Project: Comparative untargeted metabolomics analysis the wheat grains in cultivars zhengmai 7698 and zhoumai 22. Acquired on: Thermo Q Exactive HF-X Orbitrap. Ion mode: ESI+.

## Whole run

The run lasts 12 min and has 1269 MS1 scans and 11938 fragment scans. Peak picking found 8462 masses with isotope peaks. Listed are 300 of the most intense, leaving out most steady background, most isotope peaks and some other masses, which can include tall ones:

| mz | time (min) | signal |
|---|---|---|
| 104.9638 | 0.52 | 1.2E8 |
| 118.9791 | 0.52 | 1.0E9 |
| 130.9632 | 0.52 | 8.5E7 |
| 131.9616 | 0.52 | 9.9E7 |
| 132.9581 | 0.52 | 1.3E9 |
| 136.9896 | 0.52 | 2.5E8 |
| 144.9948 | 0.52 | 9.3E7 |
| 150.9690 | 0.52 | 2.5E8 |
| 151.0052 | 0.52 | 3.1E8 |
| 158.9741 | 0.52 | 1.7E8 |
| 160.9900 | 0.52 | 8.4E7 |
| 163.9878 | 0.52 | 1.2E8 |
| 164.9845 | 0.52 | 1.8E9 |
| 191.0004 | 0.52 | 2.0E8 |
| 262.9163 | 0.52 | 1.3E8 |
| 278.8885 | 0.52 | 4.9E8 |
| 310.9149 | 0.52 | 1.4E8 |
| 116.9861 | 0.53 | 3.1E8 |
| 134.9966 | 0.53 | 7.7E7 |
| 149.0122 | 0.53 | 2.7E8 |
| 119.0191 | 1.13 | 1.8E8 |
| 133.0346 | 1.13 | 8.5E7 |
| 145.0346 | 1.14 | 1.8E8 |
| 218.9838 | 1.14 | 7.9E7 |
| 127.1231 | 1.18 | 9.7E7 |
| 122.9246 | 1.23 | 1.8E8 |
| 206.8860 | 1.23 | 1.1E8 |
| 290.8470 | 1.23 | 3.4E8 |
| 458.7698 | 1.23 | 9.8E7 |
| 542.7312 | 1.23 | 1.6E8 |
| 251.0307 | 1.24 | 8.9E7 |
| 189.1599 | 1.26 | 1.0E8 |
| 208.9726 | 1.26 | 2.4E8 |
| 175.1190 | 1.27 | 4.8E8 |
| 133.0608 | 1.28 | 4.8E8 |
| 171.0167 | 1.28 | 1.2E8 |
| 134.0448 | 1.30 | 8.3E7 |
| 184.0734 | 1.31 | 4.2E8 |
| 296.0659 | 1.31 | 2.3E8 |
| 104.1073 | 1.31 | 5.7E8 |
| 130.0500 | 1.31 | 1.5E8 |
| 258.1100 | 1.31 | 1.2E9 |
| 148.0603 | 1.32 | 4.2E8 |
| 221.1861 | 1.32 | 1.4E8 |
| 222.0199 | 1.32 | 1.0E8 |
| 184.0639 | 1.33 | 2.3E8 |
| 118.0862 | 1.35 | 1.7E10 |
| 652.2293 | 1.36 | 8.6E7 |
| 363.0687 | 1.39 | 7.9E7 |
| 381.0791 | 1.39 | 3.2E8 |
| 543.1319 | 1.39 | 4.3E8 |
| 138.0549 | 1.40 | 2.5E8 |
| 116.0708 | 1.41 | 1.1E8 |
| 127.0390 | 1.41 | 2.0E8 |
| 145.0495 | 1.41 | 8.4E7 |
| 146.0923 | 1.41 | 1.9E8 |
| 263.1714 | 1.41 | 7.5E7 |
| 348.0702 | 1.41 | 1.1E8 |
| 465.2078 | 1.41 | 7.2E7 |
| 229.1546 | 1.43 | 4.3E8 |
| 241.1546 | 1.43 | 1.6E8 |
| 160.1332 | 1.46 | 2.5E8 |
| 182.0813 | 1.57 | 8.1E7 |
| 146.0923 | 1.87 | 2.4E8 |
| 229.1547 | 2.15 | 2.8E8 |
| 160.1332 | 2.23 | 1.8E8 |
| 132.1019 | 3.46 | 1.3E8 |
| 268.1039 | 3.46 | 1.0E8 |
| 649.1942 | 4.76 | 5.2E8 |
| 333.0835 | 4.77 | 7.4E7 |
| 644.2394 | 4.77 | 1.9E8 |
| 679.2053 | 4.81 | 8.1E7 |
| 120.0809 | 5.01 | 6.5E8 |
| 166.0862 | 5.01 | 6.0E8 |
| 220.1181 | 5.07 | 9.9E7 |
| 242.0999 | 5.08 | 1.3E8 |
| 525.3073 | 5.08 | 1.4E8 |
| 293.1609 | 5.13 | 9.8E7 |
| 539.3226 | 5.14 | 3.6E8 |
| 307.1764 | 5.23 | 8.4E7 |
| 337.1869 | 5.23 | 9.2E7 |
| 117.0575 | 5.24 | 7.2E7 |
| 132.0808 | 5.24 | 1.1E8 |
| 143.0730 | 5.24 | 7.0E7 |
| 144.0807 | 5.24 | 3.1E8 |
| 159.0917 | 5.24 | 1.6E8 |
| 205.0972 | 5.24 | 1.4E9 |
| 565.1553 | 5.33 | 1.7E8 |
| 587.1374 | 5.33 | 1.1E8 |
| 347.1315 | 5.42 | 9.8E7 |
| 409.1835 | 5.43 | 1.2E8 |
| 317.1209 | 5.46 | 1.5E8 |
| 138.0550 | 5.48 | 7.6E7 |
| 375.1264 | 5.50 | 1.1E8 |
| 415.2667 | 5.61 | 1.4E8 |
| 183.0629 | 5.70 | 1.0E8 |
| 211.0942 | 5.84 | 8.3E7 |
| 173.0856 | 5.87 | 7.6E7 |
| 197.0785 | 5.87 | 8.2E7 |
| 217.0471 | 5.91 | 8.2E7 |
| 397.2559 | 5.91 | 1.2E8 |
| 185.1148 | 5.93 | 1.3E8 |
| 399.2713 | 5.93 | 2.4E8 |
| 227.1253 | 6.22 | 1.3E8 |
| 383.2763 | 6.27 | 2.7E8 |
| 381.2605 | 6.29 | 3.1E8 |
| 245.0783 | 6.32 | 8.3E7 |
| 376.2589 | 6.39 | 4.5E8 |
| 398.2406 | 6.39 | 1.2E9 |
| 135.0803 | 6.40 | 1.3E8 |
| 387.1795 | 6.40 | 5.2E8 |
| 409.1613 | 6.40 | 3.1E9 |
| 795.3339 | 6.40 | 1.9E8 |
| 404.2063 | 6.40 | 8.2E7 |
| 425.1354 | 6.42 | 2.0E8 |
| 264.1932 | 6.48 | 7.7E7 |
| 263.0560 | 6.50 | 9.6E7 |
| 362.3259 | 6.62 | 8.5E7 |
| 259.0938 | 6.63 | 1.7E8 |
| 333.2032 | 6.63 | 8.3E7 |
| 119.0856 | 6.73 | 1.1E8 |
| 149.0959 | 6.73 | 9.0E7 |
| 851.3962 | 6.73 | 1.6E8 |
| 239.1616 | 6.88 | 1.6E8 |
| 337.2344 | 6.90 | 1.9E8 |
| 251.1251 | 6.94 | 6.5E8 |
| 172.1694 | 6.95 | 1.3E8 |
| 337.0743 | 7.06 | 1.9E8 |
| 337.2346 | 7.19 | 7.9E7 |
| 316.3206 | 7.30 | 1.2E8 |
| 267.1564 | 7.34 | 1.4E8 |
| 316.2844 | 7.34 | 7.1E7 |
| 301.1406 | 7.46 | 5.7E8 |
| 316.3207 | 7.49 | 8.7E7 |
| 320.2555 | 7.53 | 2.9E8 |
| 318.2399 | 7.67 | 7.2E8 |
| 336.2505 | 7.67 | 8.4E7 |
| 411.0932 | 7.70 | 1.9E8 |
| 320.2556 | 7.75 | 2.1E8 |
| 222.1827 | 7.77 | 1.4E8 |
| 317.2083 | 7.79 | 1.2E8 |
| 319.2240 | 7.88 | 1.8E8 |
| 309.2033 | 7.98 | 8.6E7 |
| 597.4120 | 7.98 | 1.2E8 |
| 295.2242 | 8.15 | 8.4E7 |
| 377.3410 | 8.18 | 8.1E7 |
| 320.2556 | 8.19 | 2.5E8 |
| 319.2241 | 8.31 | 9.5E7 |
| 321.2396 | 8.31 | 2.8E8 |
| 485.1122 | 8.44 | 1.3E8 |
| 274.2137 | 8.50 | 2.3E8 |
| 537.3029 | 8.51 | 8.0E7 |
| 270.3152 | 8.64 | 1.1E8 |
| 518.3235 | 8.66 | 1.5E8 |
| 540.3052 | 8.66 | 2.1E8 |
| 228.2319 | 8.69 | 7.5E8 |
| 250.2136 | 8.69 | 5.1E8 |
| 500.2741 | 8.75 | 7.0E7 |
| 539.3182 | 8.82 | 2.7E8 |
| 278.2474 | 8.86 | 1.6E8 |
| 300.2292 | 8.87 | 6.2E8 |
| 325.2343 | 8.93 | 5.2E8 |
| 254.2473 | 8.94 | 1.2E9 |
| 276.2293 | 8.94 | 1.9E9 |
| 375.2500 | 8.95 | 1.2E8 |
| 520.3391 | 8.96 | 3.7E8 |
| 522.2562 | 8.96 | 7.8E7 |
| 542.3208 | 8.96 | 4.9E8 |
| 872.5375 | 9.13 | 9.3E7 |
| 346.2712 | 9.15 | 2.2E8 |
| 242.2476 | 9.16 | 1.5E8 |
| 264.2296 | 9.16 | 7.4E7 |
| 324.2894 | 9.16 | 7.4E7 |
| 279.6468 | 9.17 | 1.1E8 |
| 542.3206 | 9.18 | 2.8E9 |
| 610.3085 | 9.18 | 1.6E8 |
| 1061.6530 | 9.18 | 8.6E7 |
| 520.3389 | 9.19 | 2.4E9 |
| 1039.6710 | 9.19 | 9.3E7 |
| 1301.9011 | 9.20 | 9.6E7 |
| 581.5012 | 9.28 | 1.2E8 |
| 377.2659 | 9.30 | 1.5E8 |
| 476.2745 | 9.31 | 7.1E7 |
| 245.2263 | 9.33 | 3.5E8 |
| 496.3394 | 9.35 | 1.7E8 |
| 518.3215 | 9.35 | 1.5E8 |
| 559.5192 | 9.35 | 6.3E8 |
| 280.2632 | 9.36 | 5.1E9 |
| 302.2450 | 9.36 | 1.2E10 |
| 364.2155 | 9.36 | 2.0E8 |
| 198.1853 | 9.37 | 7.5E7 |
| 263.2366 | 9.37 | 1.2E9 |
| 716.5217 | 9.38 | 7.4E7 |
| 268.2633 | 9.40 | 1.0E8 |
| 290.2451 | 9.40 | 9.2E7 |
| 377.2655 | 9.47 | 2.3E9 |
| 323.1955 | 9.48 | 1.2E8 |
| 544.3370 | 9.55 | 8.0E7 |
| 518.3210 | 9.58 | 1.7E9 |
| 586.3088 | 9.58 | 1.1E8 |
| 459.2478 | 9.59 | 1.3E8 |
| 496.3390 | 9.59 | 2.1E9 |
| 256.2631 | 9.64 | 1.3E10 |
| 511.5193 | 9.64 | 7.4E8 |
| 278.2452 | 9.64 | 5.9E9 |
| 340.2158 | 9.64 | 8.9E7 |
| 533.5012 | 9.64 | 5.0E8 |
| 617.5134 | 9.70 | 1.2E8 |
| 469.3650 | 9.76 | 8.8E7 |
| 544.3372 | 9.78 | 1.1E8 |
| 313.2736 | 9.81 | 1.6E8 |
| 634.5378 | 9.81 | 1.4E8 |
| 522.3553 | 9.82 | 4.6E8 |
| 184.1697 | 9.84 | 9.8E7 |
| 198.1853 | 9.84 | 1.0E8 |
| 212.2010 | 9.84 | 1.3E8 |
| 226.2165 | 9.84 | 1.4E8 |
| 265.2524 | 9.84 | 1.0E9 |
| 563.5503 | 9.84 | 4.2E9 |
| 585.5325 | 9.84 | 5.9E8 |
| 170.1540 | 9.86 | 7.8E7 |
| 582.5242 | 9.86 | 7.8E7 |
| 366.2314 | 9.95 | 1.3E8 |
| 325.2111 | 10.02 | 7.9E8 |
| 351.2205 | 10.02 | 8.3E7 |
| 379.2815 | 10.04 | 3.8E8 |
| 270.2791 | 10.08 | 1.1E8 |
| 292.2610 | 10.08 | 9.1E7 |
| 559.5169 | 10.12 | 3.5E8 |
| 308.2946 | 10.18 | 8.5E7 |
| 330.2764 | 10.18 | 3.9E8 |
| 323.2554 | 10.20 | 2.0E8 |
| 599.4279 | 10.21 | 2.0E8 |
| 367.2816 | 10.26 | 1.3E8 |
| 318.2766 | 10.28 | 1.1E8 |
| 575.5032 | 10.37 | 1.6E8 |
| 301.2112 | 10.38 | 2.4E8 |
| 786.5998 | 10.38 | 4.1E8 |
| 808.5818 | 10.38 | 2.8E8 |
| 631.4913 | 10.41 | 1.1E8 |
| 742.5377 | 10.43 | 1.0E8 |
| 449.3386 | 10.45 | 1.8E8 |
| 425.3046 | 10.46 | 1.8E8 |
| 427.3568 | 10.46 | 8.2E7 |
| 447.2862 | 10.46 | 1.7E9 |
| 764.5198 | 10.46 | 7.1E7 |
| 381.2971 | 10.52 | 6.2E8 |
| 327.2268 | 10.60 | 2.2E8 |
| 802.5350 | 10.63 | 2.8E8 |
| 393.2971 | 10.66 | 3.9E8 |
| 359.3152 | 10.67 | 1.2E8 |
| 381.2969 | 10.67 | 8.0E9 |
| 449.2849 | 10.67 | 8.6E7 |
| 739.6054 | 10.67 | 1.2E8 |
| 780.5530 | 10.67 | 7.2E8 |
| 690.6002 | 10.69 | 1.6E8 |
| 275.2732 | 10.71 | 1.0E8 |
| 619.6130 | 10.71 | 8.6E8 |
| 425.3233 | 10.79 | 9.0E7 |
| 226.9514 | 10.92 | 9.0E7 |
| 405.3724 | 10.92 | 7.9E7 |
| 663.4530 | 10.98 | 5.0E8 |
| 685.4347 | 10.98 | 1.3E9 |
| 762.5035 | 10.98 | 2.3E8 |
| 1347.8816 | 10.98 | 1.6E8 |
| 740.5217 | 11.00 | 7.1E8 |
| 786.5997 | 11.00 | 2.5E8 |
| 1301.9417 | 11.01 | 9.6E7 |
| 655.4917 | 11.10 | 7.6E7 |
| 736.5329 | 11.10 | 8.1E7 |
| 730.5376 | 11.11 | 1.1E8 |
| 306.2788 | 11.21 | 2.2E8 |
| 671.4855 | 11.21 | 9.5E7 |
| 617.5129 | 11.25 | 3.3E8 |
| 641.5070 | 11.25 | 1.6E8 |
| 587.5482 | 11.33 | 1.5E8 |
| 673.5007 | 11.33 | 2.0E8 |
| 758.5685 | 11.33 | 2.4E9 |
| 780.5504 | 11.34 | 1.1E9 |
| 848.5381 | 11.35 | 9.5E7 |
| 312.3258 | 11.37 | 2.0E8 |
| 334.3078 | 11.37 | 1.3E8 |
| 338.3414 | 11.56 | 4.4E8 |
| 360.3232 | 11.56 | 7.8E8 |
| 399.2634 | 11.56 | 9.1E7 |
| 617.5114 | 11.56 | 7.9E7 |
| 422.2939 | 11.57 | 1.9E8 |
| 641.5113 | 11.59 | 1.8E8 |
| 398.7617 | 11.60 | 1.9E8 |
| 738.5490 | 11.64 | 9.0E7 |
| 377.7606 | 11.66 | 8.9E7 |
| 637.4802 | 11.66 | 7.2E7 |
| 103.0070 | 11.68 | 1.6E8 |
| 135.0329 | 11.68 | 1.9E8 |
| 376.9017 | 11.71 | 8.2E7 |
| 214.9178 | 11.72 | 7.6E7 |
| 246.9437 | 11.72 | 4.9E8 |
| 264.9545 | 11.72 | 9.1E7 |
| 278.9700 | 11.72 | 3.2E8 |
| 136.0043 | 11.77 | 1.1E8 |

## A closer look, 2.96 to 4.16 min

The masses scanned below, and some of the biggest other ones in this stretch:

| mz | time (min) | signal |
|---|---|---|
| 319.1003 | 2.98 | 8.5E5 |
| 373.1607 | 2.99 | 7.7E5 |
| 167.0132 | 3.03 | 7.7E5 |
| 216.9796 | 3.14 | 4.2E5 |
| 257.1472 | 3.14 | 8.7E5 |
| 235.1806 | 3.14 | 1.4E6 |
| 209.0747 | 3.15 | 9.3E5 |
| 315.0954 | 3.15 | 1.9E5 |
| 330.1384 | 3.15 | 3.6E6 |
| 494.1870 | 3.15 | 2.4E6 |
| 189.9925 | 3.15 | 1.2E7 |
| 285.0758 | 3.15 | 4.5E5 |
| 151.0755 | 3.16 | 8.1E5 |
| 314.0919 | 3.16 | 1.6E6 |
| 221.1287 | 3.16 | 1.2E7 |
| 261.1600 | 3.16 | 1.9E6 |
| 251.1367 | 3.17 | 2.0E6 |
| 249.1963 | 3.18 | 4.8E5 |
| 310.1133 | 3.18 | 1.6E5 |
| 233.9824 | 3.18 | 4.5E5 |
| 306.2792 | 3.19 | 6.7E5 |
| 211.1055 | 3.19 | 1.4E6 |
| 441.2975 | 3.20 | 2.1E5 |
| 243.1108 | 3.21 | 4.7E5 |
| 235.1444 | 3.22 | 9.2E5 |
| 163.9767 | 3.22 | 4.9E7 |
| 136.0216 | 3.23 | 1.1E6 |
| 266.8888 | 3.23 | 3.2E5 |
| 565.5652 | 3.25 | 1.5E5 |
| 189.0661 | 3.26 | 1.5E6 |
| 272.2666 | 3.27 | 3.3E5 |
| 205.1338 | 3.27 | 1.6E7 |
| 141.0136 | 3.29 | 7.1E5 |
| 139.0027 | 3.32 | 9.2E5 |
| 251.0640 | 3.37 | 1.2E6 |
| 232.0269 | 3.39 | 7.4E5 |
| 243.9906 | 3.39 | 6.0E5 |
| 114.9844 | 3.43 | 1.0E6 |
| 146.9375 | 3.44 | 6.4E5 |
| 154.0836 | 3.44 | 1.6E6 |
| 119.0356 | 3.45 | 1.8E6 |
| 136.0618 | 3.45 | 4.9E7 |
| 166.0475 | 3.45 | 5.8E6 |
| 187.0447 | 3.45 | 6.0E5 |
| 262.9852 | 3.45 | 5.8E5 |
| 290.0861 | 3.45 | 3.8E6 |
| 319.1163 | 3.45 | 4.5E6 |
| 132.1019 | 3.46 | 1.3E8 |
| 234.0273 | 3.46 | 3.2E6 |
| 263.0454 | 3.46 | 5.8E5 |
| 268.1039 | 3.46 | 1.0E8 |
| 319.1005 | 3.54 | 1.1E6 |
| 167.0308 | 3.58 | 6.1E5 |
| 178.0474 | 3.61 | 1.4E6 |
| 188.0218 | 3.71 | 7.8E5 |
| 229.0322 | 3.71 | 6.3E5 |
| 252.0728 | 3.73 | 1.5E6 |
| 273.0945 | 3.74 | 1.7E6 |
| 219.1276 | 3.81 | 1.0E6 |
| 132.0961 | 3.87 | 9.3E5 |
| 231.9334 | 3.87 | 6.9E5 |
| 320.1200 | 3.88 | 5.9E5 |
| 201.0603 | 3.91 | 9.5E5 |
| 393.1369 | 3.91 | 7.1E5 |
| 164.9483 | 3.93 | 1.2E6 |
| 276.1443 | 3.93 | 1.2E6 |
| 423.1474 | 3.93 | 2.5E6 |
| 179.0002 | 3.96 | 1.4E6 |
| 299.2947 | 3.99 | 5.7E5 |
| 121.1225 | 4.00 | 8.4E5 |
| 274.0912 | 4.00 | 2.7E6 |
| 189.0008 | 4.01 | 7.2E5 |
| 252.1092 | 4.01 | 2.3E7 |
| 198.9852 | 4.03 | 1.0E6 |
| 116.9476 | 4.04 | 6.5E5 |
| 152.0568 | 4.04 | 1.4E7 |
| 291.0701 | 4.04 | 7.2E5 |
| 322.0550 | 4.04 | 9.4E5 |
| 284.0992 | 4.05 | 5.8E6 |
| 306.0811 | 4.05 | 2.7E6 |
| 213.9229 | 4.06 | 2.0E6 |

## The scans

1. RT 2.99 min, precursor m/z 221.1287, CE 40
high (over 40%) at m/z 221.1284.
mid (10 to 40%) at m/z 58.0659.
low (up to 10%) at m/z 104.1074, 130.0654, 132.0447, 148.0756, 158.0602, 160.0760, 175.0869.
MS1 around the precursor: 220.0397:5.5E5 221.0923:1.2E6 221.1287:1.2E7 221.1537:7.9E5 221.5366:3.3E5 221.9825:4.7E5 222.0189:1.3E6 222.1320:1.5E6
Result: Assigned product ions: 175.0869 C10H11N2O+, 58.0659 C3H8N+. C12H17N2O2+; most likely C12H16N2O2 as [M+H]+. No structure assigned.
Chance of each structure for C12H16N2O2 [M+H]+: O=c1cccc2n1CC1CC2CN(CO)C1: 0.46; C[N+]1([O-])CC2CC(C1)c1cccc(=O)n1C2: 0.03; none of these: 0.51

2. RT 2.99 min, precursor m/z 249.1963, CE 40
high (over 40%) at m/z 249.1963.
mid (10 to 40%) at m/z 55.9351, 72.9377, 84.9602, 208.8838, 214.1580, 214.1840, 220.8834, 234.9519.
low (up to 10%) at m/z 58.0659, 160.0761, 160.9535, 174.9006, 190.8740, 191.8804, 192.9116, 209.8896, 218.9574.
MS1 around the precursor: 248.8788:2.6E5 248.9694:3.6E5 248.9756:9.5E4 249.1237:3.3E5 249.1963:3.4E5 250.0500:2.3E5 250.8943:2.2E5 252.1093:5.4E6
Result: Likely inorganic or metal-containing ion. The spectrum may be mixed.

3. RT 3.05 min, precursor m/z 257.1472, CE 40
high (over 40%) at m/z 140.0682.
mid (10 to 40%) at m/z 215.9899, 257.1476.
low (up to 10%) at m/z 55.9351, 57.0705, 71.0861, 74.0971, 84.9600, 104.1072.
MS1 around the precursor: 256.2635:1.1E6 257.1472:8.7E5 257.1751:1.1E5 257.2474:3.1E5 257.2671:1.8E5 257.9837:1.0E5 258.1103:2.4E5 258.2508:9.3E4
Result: Composition C10H22N2NaO4+; not identified further.

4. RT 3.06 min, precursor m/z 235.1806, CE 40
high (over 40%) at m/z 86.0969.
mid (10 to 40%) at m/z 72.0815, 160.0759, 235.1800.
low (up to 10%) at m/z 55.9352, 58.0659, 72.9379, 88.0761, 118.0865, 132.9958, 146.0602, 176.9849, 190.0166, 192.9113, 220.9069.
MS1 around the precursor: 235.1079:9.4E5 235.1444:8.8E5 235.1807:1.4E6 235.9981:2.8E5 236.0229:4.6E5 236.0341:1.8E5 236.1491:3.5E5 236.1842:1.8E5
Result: Assigned product ions: 88.0761 C4H10NO+, 86.0969 C5H12N+, 72.0815 C4H10N+, 58.0659 C3H8N+. C14H23N2O+; most likely C14H22N2O as [M+H]+. No structure assigned. Class: Carboxylic acids and derivatives.

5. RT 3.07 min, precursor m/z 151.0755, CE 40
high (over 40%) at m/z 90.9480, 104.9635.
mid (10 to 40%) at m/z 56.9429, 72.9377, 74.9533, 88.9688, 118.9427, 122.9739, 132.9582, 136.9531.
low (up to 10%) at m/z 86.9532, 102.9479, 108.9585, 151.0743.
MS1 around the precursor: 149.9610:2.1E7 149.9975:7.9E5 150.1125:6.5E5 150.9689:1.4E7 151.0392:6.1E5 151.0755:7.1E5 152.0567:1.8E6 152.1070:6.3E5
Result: Likely inorganic or metal-containing ion. The spectrum may be mixed.

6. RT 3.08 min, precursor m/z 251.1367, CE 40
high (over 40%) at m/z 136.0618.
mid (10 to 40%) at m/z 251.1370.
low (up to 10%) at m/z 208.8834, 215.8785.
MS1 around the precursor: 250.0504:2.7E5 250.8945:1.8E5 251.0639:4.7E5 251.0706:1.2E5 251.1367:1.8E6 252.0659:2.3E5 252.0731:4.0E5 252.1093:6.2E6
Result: Composition C11H20N2NaO3+; not identified further. This ion alone may not settle the call.

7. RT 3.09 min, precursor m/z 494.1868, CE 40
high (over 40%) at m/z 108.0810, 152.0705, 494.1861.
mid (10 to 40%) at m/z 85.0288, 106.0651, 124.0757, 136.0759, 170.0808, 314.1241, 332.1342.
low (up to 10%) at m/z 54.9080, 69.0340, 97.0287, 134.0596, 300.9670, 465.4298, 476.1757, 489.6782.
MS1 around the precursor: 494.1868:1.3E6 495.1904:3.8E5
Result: Composition C20H32NO13+; not identified further. Class: Pyridines and derivatives.

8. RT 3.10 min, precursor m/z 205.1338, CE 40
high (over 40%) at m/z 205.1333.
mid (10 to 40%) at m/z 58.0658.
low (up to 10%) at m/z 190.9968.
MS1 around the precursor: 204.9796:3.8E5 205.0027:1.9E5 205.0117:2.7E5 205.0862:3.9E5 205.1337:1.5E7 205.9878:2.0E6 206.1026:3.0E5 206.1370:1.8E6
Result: C12H17N2O+; most likely C12H16N2O as [M+H]+. No structure assigned.
Chance of each structure for C12H16N2O [M+H]+: N-Methylcytisine, CN1CC2CC(C1)c1cccc(=O)n1C2: 0.49; none of these: 0.51

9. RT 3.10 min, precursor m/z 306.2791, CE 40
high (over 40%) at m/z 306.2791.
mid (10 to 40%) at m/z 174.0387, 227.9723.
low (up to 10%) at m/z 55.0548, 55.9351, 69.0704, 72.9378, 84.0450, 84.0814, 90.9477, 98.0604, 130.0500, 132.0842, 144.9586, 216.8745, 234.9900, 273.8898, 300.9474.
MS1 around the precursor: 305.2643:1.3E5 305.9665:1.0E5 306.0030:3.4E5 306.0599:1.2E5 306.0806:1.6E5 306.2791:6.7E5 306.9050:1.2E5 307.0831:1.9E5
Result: By mass alone: 98.0604 C5H8NO+, 84.0814 C5H10N+, 84.0450 C4H6NO+, 69.0704 C5H9+, 55.0548 C4H7+. Possible markers: 84.0814 (lysine or pipecolate immonium), 84.0450 (glutamate or glutamine fragment). The spectrum may be mixed.

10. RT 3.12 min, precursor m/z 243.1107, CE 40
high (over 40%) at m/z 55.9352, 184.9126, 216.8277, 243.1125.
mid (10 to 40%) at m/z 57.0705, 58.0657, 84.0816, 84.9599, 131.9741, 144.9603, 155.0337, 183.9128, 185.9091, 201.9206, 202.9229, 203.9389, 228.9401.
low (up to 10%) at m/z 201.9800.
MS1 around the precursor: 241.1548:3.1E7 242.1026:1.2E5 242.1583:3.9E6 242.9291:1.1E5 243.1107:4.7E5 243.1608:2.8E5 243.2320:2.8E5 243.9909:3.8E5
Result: Composition C12H16N2NaO2+; not identified further. This ion alone may not settle the call. The spectrum may be mixed.

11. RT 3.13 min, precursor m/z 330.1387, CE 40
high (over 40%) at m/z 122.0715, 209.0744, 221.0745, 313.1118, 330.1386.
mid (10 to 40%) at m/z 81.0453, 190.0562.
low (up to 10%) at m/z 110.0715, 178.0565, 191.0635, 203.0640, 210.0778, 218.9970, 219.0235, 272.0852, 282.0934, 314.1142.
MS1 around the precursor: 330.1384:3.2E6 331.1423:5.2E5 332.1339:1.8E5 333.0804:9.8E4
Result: Neutral losses: NH3 to 313.1118. Candidate ion formulas, none certain: C16H20N5OS+ 0.89. Top candidate: [M+H]+ of C16H19N5OS. If C16H20N5OS+: fragments: 221.0745 C11H13N2OS+, 209.0744 C10H13N2OS+.

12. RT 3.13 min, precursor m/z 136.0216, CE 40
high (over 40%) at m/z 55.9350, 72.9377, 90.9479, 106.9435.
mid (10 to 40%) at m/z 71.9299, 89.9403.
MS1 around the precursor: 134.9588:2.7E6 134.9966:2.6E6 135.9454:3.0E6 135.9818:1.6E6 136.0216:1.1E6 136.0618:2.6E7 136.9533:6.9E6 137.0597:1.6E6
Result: Likely inorganic or metal-containing ion. The spectrum may be mixed.

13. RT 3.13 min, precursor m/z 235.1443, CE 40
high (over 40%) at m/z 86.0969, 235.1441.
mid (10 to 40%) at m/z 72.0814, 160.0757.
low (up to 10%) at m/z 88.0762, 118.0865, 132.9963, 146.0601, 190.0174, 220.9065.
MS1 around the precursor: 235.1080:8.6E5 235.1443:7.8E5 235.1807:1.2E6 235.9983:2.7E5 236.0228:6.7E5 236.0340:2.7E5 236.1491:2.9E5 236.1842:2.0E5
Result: By mass alone: 88.0762 C4H10NO+, 86.0969 C5H12N+, 72.0814 C4H10N+. Possible markers: 86.0969 (leucine or isoleucine immonium). The spectrum may be mixed.

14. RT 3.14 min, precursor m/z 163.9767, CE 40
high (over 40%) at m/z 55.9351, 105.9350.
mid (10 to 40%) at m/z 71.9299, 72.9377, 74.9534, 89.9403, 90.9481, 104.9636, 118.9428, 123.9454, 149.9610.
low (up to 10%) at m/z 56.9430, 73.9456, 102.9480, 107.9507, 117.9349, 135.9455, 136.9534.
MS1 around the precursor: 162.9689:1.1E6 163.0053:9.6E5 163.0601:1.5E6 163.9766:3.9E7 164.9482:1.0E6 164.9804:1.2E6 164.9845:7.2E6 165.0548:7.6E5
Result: Likely inorganic or metal-containing ion.

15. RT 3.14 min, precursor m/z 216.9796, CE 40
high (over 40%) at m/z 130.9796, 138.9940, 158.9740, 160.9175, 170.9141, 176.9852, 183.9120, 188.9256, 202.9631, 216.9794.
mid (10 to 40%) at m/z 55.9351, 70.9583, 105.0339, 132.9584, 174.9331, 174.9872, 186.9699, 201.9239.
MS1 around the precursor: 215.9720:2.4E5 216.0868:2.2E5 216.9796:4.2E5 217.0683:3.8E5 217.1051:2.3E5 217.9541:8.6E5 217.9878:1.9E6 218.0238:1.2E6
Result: Likely inorganic or metal-containing ion. The spectrum may be mixed.

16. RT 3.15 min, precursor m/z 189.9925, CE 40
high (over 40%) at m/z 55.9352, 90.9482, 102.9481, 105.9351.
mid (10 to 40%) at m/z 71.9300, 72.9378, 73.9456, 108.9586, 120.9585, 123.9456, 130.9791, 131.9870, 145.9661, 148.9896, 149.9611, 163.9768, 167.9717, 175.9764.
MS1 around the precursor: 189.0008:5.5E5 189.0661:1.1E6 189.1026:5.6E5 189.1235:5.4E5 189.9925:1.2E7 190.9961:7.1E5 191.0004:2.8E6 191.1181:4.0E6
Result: Likely inorganic or metal-containing ion.

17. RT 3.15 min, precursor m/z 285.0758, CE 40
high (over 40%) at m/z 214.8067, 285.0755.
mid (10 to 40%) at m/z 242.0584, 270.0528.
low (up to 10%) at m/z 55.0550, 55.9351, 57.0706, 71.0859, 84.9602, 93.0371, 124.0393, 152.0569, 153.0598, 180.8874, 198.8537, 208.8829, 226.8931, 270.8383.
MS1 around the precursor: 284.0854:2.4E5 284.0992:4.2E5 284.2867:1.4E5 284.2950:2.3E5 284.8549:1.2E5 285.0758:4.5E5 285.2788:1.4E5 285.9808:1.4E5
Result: Composition C16H13O5+; not identified further. A better scan would help confirm this.

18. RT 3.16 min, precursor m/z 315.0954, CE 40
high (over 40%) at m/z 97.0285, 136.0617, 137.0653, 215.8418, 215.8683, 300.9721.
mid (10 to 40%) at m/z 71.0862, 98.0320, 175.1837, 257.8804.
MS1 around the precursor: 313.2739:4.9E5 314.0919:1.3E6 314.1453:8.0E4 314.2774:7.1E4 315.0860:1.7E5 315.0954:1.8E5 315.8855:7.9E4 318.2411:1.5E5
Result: Composition C11H16N5O4S+; not identified further. The selected precursor is its M+1 isotope peak.

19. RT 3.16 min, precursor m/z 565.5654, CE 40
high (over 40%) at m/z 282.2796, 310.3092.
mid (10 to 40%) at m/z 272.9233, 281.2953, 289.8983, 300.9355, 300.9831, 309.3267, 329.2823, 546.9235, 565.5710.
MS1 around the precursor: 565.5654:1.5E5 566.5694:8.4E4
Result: Composition C36H73N2O2+; not identified further. A better scan would help confirm this.

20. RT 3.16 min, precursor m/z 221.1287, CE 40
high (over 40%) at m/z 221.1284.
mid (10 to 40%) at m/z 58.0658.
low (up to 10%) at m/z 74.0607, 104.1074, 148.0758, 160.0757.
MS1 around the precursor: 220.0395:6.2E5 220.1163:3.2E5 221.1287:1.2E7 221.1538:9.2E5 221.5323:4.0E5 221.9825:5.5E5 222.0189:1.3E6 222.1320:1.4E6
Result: C12H17N2O2+; most likely C12H16N2O2 as [M+H]+. No structure assigned.
Chance of each structure for C12H16N2O2 [M+H]+: O=c1cccc2n1CC1CC2CN(CO)C1: 0.46; C[N+]1([O-])CC2CC(C1)c1cccc(=O)n1C2: 0.03; none of these: 0.51

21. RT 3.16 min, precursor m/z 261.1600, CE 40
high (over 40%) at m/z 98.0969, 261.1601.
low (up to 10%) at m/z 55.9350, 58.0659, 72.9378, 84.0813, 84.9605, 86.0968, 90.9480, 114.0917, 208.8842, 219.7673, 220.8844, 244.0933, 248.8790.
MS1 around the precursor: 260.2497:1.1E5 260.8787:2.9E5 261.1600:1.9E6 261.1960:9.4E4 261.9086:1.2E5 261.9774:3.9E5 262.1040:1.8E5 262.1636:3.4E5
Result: By mass alone: 114.0917 C6H12NO+, 98.0969 C6H12N+. Candidate ion formulas, none certain: C15H21N2O2+ 0.53. Top candidate: [M+H]+ of C15H20N2O2.

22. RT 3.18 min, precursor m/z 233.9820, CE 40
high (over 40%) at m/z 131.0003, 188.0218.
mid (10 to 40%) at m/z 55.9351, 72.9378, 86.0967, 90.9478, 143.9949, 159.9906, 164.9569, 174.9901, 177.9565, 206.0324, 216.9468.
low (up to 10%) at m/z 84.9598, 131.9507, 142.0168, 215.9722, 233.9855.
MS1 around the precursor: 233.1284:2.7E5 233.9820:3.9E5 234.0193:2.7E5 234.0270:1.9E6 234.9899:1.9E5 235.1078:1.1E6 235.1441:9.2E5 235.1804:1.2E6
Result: Likely inorganic or metal-containing ion. The spectrum may be mixed.

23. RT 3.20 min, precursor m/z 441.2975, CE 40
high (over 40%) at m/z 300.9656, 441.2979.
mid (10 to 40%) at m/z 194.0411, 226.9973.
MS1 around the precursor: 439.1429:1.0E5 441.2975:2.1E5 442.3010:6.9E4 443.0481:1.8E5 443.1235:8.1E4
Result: Composition C26H42NaO4+; not identified further. This ion alone may not settle the call. Much of the strong signal is not assigned to this ion.

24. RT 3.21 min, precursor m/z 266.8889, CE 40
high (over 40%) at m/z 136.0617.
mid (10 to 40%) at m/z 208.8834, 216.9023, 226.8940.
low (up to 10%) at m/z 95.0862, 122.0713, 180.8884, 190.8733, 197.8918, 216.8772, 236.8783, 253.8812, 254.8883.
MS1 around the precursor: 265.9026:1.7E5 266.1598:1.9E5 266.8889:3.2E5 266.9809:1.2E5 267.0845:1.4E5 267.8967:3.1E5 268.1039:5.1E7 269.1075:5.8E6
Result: Likely inorganic or metal-containing ion. The spectrum may be mixed.

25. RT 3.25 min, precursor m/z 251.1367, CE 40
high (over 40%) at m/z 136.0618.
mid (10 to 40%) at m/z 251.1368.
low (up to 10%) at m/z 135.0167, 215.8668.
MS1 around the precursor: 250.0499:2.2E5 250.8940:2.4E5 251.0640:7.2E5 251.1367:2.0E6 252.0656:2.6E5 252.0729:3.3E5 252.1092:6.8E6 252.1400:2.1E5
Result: Composition C11H20N2NaO3+; not identified further. This ion alone may not settle the call.

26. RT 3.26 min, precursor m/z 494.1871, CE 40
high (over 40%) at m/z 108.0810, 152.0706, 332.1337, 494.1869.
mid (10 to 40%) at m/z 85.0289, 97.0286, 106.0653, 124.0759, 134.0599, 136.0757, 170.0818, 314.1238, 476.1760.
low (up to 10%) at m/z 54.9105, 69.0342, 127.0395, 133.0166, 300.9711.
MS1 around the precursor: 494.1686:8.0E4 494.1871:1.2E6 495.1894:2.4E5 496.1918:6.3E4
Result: Composition C20H32NO13+; not identified further. Class: Pyridines and derivatives.

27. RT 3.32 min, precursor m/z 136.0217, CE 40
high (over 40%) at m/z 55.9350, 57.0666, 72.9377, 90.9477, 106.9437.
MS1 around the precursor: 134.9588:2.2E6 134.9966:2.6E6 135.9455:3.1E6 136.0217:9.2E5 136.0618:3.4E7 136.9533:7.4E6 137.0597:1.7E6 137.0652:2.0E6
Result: Likely inorganic or metal-containing ion. The spectrum may be mixed.

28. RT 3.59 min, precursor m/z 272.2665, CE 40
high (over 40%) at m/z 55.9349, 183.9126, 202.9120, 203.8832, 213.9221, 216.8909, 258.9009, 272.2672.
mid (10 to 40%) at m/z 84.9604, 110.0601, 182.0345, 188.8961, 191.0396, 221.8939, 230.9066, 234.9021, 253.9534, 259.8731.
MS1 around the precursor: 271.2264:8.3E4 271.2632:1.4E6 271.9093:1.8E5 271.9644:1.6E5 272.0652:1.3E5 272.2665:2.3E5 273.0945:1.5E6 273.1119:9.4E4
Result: Best ion formula, uncertain: C17H35O2+. The selected precursor is its M+1 isotope peak. The spectrum may be mixed.

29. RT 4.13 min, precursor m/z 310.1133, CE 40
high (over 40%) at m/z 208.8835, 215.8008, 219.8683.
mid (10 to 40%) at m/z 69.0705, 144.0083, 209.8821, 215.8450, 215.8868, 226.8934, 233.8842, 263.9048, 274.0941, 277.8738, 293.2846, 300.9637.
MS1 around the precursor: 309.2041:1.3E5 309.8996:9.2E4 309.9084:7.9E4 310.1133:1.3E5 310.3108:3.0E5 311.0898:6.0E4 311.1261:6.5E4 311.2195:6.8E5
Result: By mass alone: 69.0705 C5H9+. The spectrum may be mixed.

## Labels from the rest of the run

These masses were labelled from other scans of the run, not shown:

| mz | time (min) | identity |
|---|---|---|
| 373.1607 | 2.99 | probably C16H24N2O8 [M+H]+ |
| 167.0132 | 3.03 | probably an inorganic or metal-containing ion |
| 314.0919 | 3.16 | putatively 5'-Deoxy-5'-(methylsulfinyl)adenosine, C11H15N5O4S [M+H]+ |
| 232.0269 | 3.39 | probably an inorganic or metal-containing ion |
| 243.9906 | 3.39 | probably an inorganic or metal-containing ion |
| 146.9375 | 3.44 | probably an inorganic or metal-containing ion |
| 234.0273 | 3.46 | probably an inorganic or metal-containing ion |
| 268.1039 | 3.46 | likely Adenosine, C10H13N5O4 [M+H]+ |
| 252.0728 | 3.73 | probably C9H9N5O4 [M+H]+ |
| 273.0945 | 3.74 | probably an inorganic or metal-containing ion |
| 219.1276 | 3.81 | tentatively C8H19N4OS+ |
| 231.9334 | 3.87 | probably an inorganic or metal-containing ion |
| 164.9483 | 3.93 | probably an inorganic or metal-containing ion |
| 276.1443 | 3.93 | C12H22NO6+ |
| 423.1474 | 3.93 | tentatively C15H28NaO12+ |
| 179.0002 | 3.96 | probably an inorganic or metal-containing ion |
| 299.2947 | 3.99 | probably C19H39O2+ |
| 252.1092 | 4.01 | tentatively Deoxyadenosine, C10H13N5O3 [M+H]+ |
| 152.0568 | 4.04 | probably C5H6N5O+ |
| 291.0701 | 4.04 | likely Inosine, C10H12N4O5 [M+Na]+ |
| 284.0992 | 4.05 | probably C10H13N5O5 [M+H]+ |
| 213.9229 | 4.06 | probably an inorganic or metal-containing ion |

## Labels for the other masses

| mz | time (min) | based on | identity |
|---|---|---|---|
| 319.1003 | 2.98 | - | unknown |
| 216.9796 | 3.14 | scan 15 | probably an inorganic or metal-containing ion |
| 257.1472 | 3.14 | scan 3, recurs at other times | C10H22N2NaO4+ (perhaps background, or a peak's tail) |
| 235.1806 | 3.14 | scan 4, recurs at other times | probably C14H22N2O [M+H]+ (perhaps background, or a peak's tail) |
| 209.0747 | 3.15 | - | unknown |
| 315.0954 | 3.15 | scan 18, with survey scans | probably an isotope peak of 314.0919 |
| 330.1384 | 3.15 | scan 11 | unknown |
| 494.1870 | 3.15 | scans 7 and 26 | C20H32NO13+ |
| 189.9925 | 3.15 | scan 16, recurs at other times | probably an inorganic or metal-containing ion (perhaps background, or a peak's tail) |
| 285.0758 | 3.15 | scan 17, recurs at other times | probably C16H13O5+ (perhaps background, or a peak's tail) |
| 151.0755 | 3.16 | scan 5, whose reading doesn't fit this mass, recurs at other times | unknown (perhaps background, or a peak's tail) |
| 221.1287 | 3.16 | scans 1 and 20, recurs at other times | probably C12H16N2O2 [M+H]+ (perhaps background, or a peak's tail) |
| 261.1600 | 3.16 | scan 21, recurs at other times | unknown (perhaps background, or a peak's tail) |
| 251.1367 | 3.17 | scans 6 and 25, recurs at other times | probably C11H20N2NaO3+ (perhaps background, or a peak's tail) |
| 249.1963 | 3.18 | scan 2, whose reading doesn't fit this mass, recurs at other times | unknown (perhaps background, or a peak's tail) |
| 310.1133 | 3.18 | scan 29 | unknown |
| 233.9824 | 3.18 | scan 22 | probably an inorganic or metal-containing ion |
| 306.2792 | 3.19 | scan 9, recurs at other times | unknown (perhaps background, or a peak's tail) |
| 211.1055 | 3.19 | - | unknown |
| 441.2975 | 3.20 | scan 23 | probably C26H42NaO4+ (the spectrum may be mixed) |
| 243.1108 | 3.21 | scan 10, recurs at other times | probably C12H16N2NaO2+ (the spectrum may be mixed) (perhaps background, or a peak's tail) |
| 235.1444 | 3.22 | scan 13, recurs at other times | unknown (perhaps background, or a peak's tail) |
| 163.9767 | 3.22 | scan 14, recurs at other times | probably an inorganic or metal-containing ion (perhaps background, or a peak's tail) |
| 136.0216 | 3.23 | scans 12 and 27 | probably an inorganic or metal-containing ion |
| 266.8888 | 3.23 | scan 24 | probably an inorganic or metal-containing ion |
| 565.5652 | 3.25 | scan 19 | probably C36H73N2O2+ |
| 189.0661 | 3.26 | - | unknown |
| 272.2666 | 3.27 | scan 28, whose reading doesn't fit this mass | unknown |
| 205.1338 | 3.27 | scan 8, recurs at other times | probably C12H16N2O [M+H]+ (perhaps background, or a peak's tail) |
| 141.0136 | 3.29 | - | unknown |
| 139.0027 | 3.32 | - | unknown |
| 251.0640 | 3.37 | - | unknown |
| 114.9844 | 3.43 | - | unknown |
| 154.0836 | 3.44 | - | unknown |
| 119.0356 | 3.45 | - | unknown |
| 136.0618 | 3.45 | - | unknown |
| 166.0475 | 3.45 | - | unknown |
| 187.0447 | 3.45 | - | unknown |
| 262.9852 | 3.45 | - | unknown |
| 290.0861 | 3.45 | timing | probably [M+Na]+ of the molecule that gives 268.1039 (likely Adenosine) |
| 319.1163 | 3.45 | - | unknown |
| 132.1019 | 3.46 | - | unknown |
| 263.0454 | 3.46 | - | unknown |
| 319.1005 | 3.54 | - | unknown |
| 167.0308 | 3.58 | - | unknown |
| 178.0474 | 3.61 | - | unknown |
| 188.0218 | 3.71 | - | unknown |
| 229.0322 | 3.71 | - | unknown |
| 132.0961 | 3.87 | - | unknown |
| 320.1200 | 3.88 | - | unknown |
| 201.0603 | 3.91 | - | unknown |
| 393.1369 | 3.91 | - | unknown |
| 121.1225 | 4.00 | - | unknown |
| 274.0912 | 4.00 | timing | probably [M+Na]+ of the molecule that gives 252.1092 (tentatively Deoxyadenosine) |
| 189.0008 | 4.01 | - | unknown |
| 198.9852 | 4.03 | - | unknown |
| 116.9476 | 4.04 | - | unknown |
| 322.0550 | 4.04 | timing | probably [M+K]+ of the molecule that gives 284.0992 (C10H13N5O5) |
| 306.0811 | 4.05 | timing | probably [M+Na]+ of the molecule that gives 284.0992 (C10H13N5O5) |

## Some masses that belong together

- At 3.46 min, 2 masses probably come from one molecule, likely Adenosine (C10H13N5O4): 268.1039 [M+H]+ and 290.0861 [M+Na]+.
- At 4.01 min, 2 masses probably come from one molecule, tentatively Deoxyadenosine (C10H13N5O3): 252.1092 [M+H]+ and 274.0912 [M+Na]+.
- At 4.05 min, 3 masses probably come from one molecule, C10H13N5O5: 284.0992 [M+H]+, 306.0811 [M+Na]+ and 322.0550 [M+K]+.